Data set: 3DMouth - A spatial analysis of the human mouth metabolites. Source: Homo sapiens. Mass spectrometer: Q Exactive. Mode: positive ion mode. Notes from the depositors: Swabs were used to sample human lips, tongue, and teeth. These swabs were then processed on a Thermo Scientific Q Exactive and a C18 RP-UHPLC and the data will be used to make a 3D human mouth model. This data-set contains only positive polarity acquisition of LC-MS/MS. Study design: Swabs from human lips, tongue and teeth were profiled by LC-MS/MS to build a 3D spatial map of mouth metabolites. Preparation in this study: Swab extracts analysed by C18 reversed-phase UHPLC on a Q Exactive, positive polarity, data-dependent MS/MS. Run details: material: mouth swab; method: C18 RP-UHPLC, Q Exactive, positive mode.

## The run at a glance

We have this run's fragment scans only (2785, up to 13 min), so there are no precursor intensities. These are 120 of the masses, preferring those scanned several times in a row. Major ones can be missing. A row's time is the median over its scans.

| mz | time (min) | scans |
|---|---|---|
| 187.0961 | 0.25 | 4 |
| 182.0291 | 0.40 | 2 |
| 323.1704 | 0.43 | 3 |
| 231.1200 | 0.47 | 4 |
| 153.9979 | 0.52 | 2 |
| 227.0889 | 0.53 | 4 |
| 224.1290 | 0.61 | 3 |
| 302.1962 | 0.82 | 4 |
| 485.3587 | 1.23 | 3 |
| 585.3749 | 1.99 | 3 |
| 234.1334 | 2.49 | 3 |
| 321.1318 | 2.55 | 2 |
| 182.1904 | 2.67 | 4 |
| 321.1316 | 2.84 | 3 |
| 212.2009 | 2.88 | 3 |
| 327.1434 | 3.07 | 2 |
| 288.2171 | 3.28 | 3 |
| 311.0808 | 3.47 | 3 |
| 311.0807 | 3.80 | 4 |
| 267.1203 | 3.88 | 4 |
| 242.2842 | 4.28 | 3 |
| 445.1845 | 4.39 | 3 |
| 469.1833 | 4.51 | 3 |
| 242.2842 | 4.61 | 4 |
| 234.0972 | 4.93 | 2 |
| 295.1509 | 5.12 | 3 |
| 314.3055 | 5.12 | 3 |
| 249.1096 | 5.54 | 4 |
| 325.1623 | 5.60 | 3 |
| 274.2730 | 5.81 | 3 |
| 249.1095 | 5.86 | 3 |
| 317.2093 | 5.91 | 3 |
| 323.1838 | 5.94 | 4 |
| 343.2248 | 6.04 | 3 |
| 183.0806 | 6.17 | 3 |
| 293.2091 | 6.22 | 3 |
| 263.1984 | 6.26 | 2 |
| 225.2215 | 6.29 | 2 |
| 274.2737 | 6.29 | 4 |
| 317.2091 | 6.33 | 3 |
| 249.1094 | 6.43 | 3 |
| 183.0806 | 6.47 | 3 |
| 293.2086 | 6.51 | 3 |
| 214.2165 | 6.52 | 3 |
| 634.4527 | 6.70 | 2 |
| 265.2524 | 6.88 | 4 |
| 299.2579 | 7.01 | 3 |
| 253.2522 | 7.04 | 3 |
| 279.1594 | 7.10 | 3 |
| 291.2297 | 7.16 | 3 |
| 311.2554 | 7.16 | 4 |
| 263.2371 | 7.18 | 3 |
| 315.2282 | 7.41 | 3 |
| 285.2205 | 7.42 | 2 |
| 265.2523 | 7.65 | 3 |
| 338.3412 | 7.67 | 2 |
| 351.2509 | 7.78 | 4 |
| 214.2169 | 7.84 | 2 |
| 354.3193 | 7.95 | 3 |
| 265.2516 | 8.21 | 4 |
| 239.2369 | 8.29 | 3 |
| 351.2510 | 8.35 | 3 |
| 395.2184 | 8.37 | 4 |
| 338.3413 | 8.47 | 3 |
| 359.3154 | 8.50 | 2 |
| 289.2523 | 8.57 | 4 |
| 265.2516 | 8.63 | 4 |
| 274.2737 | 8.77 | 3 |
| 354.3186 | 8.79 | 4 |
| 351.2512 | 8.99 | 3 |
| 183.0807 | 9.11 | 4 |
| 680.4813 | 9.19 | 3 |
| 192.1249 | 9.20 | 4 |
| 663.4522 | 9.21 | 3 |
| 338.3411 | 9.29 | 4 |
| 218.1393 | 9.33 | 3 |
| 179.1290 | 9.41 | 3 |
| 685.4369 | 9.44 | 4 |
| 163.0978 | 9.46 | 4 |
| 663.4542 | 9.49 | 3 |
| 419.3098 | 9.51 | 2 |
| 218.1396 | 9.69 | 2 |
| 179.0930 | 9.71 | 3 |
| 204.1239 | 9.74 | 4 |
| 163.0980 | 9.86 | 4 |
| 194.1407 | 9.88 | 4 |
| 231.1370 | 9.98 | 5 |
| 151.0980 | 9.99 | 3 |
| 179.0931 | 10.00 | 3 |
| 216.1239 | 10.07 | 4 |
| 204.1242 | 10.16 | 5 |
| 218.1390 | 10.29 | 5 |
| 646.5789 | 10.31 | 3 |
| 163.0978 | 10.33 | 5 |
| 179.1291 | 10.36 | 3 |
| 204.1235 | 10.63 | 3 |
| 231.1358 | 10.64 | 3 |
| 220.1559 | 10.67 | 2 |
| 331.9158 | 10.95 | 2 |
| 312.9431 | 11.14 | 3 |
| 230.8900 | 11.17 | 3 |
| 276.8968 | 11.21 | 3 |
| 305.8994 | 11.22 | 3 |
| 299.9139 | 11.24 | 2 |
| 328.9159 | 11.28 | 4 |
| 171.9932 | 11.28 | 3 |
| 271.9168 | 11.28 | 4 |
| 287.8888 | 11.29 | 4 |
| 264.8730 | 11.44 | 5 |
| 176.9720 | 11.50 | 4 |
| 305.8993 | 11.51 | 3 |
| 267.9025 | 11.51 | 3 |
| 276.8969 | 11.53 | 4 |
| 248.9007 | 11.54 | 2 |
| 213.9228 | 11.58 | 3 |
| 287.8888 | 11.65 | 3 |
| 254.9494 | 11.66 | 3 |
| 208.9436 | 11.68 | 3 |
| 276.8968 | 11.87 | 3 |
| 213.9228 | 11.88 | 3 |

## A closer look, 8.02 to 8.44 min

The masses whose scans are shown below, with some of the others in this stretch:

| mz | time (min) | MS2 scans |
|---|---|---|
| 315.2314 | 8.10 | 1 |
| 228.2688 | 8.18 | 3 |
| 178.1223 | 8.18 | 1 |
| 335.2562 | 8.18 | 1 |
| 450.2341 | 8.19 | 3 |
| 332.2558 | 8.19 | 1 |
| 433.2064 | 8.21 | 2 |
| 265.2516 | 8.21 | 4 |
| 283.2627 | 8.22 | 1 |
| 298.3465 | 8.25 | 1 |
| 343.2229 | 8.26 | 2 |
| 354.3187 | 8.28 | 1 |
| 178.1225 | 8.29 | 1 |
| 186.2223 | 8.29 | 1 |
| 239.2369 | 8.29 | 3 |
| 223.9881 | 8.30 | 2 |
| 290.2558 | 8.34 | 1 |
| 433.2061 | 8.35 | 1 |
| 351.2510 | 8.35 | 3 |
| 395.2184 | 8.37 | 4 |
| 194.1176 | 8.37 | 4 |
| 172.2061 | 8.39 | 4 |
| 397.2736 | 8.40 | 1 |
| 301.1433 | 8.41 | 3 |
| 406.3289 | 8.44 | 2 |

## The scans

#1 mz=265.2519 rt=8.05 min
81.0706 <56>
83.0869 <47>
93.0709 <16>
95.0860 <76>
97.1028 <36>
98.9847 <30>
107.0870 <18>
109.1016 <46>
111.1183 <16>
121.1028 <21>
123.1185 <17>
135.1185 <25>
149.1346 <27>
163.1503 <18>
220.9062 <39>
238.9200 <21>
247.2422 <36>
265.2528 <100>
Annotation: The ion is C18H33O+.

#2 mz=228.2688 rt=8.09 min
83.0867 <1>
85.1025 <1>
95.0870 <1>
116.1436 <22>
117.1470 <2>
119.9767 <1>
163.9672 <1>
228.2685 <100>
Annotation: The ion is C15H34N+. Class: Organonitrogen compounds.

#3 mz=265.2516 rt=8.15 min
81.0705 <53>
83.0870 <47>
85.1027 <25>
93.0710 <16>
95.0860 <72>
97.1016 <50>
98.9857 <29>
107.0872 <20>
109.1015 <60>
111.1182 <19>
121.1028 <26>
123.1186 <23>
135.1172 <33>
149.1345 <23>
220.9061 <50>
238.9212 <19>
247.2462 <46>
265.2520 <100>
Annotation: The ion is C18H33O+. A better scan would help confirm this.

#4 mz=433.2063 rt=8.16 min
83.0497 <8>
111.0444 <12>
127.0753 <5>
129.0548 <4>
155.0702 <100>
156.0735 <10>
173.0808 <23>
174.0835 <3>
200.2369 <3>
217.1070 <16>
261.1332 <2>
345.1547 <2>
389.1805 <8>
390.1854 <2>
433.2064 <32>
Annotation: Tentatively 1,4,7,14,17,20-hexaoxacyclohexacosane-8,13,21,26-tetrone, O=C1CCCCC(=O)OCCOCCOC(=O)CCCCC(=O)OCCOCCO1 (C20H32O10, [M+H]+).
Candidates for C20H32O10 [M+H]+, with the chance of each:
  1,4,7,14,17,20-hexaoxacyclohexacosane-8,13,21,26-tetrone, O=C1CCCCC(=O)OCCOCCOC(=O)CCCCC(=O)OCCOCCO1 67%
  not listed 33%

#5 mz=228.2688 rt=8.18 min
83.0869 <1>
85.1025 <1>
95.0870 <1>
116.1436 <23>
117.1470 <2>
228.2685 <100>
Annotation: The ion is C15H34N+. Class: Organonitrogen compounds.

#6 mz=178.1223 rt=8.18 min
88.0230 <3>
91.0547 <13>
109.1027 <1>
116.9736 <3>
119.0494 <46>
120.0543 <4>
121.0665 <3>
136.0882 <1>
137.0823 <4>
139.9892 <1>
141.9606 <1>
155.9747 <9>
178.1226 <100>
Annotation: Precursor loses C3H9N to 119.0494. The ion is C11H16NO+. A better scan would help confirm this.

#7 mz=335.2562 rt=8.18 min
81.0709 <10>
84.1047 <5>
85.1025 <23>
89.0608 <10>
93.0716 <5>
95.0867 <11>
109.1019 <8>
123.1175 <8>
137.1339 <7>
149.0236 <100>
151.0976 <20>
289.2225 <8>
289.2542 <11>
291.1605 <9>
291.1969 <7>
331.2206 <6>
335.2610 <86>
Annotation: Small ions: 123.1175 C9H15+, 95.0867 C7H11+, 89.0608 C4H9O2+, 85.1025 C6H13+, 81.0709 C6H9+. Candidate ion formulas, none certain: C21H35O3+ 0.47; C19H36NaO3+ 0.08.

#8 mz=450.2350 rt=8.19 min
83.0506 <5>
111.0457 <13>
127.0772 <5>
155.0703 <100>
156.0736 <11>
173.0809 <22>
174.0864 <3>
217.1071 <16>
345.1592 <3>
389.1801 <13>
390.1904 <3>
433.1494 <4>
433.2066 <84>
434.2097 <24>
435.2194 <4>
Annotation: Assigned ions: 433.2066 C20H33O10+, 155.0703 C8H11O3+. [M+NH4]+ of C20H32O10, probably 1,4,7,14,17,20-hexaoxacyclohexacosane-8,13,21,26-tetrone, O=C1CCCCC(=O)OCCOCCOC(=O)CCCCC(=O)OCCOCCO1.
Candidates for C20H32O10 [M+NH4]+, with the chance of each:
  1,4,7,14,17,20-hexaoxacyclohexacosane-8,13,21,26-tetrone, O=C1CCCCC(=O)OCCOCCOC(=O)CCCCC(=O)OCCOCCO1 74%
  not listed 26%

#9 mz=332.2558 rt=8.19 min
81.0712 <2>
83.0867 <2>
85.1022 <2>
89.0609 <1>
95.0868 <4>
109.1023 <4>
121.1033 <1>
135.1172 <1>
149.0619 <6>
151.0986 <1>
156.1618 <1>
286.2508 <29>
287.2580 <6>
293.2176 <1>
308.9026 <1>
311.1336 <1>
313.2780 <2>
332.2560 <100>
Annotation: Precursor loses CH2O2 to 286.2508. Small ions: 109.1023 C8H13+, 95.0868 C7H11+, 85.1022 C6H13+, 83.0867 C6H11+, 81.0712 C6H9+. Candidate ion formulas, none certain: C16H34N3O4+ 0.31.

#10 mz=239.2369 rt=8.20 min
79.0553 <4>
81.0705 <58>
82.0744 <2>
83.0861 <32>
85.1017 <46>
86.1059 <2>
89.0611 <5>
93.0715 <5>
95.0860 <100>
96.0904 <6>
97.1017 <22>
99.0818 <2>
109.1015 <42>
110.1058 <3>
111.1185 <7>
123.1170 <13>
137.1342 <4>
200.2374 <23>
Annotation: The ion is C16H31O+.

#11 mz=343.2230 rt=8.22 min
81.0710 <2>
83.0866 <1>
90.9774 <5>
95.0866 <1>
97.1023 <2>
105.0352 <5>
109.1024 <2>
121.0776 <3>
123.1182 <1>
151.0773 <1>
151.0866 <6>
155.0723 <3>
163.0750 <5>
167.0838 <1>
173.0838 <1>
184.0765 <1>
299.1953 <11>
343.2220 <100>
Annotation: Small ions: 123.1182 C9H15+, 109.1024 C8H13+, 97.1023 C7H13+, 83.0866 C6H11+, 81.0710 C6H9+.

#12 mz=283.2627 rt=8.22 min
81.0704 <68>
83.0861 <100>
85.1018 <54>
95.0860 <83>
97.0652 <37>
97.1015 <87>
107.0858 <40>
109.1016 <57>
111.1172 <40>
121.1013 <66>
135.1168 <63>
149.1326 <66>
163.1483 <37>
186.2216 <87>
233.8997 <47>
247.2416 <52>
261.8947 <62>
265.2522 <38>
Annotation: Precursor loses H2O to 265.2522, 2 H2O to 247.2416. The ion is C18H35O2+. A better scan would help confirm this.

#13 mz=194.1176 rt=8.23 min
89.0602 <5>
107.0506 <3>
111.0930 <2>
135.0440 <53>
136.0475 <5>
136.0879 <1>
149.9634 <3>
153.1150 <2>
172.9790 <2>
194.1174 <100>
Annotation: The ion is C11H16NO2+.

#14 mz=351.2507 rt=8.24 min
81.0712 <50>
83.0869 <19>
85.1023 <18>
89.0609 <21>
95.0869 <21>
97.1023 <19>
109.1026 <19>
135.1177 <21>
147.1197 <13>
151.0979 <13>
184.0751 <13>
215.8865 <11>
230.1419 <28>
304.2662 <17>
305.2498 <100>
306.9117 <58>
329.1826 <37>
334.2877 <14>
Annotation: Tentative composition C21H35O4+. A better scan would help confirm this.

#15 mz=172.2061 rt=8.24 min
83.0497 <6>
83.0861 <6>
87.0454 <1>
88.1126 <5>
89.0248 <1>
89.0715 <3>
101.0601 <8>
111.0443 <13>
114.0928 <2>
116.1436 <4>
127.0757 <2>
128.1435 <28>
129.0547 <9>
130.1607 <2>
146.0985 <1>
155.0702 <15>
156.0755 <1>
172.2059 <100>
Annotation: Precursor loses C4H8 to 116.1436. Tentative composition C11H26N+. This spectrum alone may not be enough to confirm it.

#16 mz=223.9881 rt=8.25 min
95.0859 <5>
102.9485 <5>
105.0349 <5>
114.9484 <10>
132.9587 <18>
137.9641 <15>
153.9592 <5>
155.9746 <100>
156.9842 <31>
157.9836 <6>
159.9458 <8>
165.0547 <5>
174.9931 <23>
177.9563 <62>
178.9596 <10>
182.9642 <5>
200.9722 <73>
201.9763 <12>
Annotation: Reads as inorganic or metal-containing ion.

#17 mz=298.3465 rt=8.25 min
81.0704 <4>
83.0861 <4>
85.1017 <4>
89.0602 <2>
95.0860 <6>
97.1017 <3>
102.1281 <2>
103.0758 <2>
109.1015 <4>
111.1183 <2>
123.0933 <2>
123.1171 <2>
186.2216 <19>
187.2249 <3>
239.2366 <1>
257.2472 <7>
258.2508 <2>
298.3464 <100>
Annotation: Tentative composition C20H44N+.

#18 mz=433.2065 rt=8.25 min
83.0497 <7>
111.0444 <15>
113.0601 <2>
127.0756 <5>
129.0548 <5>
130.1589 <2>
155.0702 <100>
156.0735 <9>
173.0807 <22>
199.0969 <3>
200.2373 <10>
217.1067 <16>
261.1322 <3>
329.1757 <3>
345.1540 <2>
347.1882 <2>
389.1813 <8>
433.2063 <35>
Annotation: Fragment formulas: 217.1067 C10H17O5+, 173.0807 C8H13O4+, 155.0702 C8H11O3+. Tentatively 1,4,7,14,17,20-hexaoxacyclohexacosane-8,13,21,26-tetrone, O=C1CCCCC(=O)OCCOCCOC(=O)CCCCC(=O)OCCOCCO1 (C20H32O10, [M+H]+). Class: Carboxylic acids and derivatives.
Candidates for C20H32O10 [M+H]+, with the chance of each:
  1,4,7,14,17,20-hexaoxacyclohexacosane-8,13,21,26-tetrone, O=C1CCCCC(=O)OCCOCCOC(=O)CCCCC(=O)OCCOCCO1 66%
  not listed 34%

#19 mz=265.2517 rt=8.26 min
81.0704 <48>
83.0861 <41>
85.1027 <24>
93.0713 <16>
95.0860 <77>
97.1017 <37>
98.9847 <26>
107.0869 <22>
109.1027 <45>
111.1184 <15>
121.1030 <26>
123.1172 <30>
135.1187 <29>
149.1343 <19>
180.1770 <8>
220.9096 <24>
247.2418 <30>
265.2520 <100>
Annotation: The ion is C18H33O+.

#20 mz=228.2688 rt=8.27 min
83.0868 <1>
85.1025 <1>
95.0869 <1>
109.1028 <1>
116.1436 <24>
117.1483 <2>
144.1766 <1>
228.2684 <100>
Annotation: The ion is C15H34N+. Class: Organonitrogen compounds.

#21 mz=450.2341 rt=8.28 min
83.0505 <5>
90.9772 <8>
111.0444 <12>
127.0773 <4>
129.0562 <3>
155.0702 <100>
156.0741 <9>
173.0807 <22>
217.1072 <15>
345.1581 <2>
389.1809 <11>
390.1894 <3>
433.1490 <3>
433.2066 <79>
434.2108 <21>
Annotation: [M+NH4]+ of C20H32O10, probably 1,4,7,14,17,20-hexaoxacyclohexacosane-8,13,21,26-tetrone, O=C1CCCCC(=O)OCCOCCOC(=O)CCCCC(=O)OCCOCCO1.
Candidates for C20H32O10 [M+NH4]+, with the chance of each:
  1,4,7,14,17,20-hexaoxacyclohexacosane-8,13,21,26-tetrone, O=C1CCCCC(=O)OCCOCCOC(=O)CCCCC(=O)OCCOCCO1 74%
  not listed 26%

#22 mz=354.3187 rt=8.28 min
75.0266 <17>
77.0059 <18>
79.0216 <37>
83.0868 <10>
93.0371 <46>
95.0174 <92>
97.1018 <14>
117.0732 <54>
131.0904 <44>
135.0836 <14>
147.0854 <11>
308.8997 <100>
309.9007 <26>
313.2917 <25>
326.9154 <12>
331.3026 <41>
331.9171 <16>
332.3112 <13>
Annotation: Small ions: 97.1018 C7H13+, 83.0868 C6H11+.

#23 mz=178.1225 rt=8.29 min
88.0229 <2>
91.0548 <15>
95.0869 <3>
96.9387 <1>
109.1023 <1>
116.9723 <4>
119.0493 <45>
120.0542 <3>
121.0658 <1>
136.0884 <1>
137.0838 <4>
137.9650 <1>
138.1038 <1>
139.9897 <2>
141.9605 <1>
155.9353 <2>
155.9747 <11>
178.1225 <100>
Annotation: Precursor loses C3H9N to 119.0493. The ion is C11H16NO+. A better scan would help confirm this.

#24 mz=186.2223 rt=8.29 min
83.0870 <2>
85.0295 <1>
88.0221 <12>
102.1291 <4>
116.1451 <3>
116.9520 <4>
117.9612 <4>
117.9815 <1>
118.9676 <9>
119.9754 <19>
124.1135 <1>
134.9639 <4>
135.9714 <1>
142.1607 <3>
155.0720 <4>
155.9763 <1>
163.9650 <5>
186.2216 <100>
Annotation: Tentative composition C12H28N+. A better scan would help confirm this.

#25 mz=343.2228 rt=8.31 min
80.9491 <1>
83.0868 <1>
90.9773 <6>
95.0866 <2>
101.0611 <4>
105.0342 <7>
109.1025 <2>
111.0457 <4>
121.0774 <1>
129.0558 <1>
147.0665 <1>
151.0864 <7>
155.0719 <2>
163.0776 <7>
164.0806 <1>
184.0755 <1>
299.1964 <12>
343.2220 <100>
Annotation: Small ions: 129.0558 C6H9O3+, 111.0457 C6H7O2+, 109.1025 C8H13+, 101.0611 C5H9O2+, 95.0866 C7H11+. Candidate ion formulas, none certain: C17H31N2O5+ 0.27.

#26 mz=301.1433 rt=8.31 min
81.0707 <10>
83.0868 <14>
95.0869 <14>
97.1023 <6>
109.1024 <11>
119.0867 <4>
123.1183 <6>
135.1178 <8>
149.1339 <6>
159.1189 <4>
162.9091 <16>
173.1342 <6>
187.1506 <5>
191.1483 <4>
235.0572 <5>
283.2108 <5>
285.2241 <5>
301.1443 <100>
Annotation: Tentative composition C18H21O4+. A better scan would help confirm this.

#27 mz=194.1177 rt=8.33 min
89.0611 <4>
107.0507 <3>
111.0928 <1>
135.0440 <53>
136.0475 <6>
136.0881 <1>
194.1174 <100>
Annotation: The ion is C11H16NO2+.

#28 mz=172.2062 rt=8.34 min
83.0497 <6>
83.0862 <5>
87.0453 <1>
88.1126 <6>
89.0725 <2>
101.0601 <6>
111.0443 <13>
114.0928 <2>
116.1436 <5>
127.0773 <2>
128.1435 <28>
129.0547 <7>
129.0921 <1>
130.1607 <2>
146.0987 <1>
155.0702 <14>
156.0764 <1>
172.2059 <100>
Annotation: Precursor loses C4H8 to 116.1436. Tentative composition C11H26N+. A better scan would help confirm this.

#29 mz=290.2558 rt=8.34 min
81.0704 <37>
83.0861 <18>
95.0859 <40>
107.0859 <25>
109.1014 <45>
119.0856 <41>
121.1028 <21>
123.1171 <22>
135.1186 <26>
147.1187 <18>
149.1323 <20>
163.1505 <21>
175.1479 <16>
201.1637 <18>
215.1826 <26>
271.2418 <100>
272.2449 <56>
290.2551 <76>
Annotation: Precursor loses H2O to 272.2449. Ion C20H33O+, likely [M+H]+ of C20H32O; structure open. What was isolated is the M+1 isotope of that ion.

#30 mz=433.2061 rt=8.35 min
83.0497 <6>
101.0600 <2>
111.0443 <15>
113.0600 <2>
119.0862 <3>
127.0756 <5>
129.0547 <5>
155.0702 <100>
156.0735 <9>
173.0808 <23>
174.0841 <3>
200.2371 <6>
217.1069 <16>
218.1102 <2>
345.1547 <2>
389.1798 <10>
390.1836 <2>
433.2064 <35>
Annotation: Fragments: 173.0808 C8H13O4+, 155.0702 C8H11O3+. Tentatively 1,4,7,14,17,20-hexaoxacyclohexacosane-8,13,21,26-tetrone, O=C1CCCCC(=O)OCCOCCOC(=O)CCCCC(=O)OCCOCCO1 (C20H32O10, [M+H]+).
Candidates for C20H32O10 [M+H]+, with the chance of each:
  1,4,7,14,17,20-hexaoxacyclohexacosane-8,13,21,26-tetrone, O=C1CCCCC(=O)OCCOCCOC(=O)CCCCC(=O)OCCOCCO1 67%
  not listed 33%

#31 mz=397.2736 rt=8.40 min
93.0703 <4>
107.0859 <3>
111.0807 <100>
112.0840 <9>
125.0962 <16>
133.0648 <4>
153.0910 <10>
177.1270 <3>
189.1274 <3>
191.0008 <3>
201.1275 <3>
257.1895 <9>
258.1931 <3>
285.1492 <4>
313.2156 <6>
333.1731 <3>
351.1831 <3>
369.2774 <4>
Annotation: Candidate ion formulas, none certain: C26H37O3+ 0.83. Under C26H37O3+: fragments: 125.0962 C8H13O+, 111.0807 C7H11O+.

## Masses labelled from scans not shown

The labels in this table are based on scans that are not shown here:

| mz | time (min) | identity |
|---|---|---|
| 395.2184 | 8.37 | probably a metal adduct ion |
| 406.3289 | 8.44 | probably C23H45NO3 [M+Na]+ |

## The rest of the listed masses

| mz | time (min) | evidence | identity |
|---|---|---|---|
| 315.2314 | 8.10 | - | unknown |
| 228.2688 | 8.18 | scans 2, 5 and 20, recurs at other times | C15H34N+ (perhaps background, or a peak's tail) |
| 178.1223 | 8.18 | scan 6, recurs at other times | probably C11H16NO+ (perhaps background, or a peak's tail) |
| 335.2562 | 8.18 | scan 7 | unknown |
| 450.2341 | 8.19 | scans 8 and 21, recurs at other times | likely 1,4,7,14,17,20-hexaoxacyclohexacosane-8,13,21,26-tetrone, C20H32O10 [M+NH4]+, usually a lab contaminant (perhaps background, or a peak's tail) |
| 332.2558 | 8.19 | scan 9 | unknown |
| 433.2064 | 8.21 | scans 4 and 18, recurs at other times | tentatively 1,4,7,14,17,20-hexaoxacyclohexacosane-8,13,21,26-tetrone, C20H32O10 [M+H]+, usually a lab contaminant (perhaps background, or a peak's tail) |
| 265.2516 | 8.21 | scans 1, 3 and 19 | C18H33O+ |
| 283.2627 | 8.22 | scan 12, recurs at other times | probably C18H35O2+ (perhaps background, or a peak's tail) |
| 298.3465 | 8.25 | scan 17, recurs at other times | tentatively C20H44N+ (perhaps background, or a peak's tail) |
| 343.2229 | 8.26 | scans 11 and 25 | unknown |
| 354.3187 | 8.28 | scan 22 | unknown |
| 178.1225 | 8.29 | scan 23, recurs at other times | probably C11H16NO+ (perhaps background, or a peak's tail) |
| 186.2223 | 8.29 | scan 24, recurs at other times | tentatively C12H28N+ (perhaps background, or a peak's tail) |
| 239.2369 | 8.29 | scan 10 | C16H31O+ |
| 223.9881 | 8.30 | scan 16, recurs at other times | probably an inorganic or metal-containing ion (perhaps background, or a peak's tail) |
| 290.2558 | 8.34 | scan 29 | perhaps an isotope peak of C20H33O+ |
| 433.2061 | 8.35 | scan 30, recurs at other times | tentatively 1,4,7,14,17,20-hexaoxacyclohexacosane-8,13,21,26-tetrone, C20H32O10 [M+H]+, usually a lab contaminant (perhaps background, or a peak's tail) |
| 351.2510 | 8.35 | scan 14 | tentatively C21H35O4+ |
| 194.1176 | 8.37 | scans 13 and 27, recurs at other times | C11H16NO2+ (perhaps background, or a peak's tail) |
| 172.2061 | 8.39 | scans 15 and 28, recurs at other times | tentatively C11H26N+ (perhaps background, or a peak's tail) |
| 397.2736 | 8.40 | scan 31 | unknown |
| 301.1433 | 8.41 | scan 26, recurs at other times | tentatively C18H21O4+ (perhaps background, or a peak's tail) |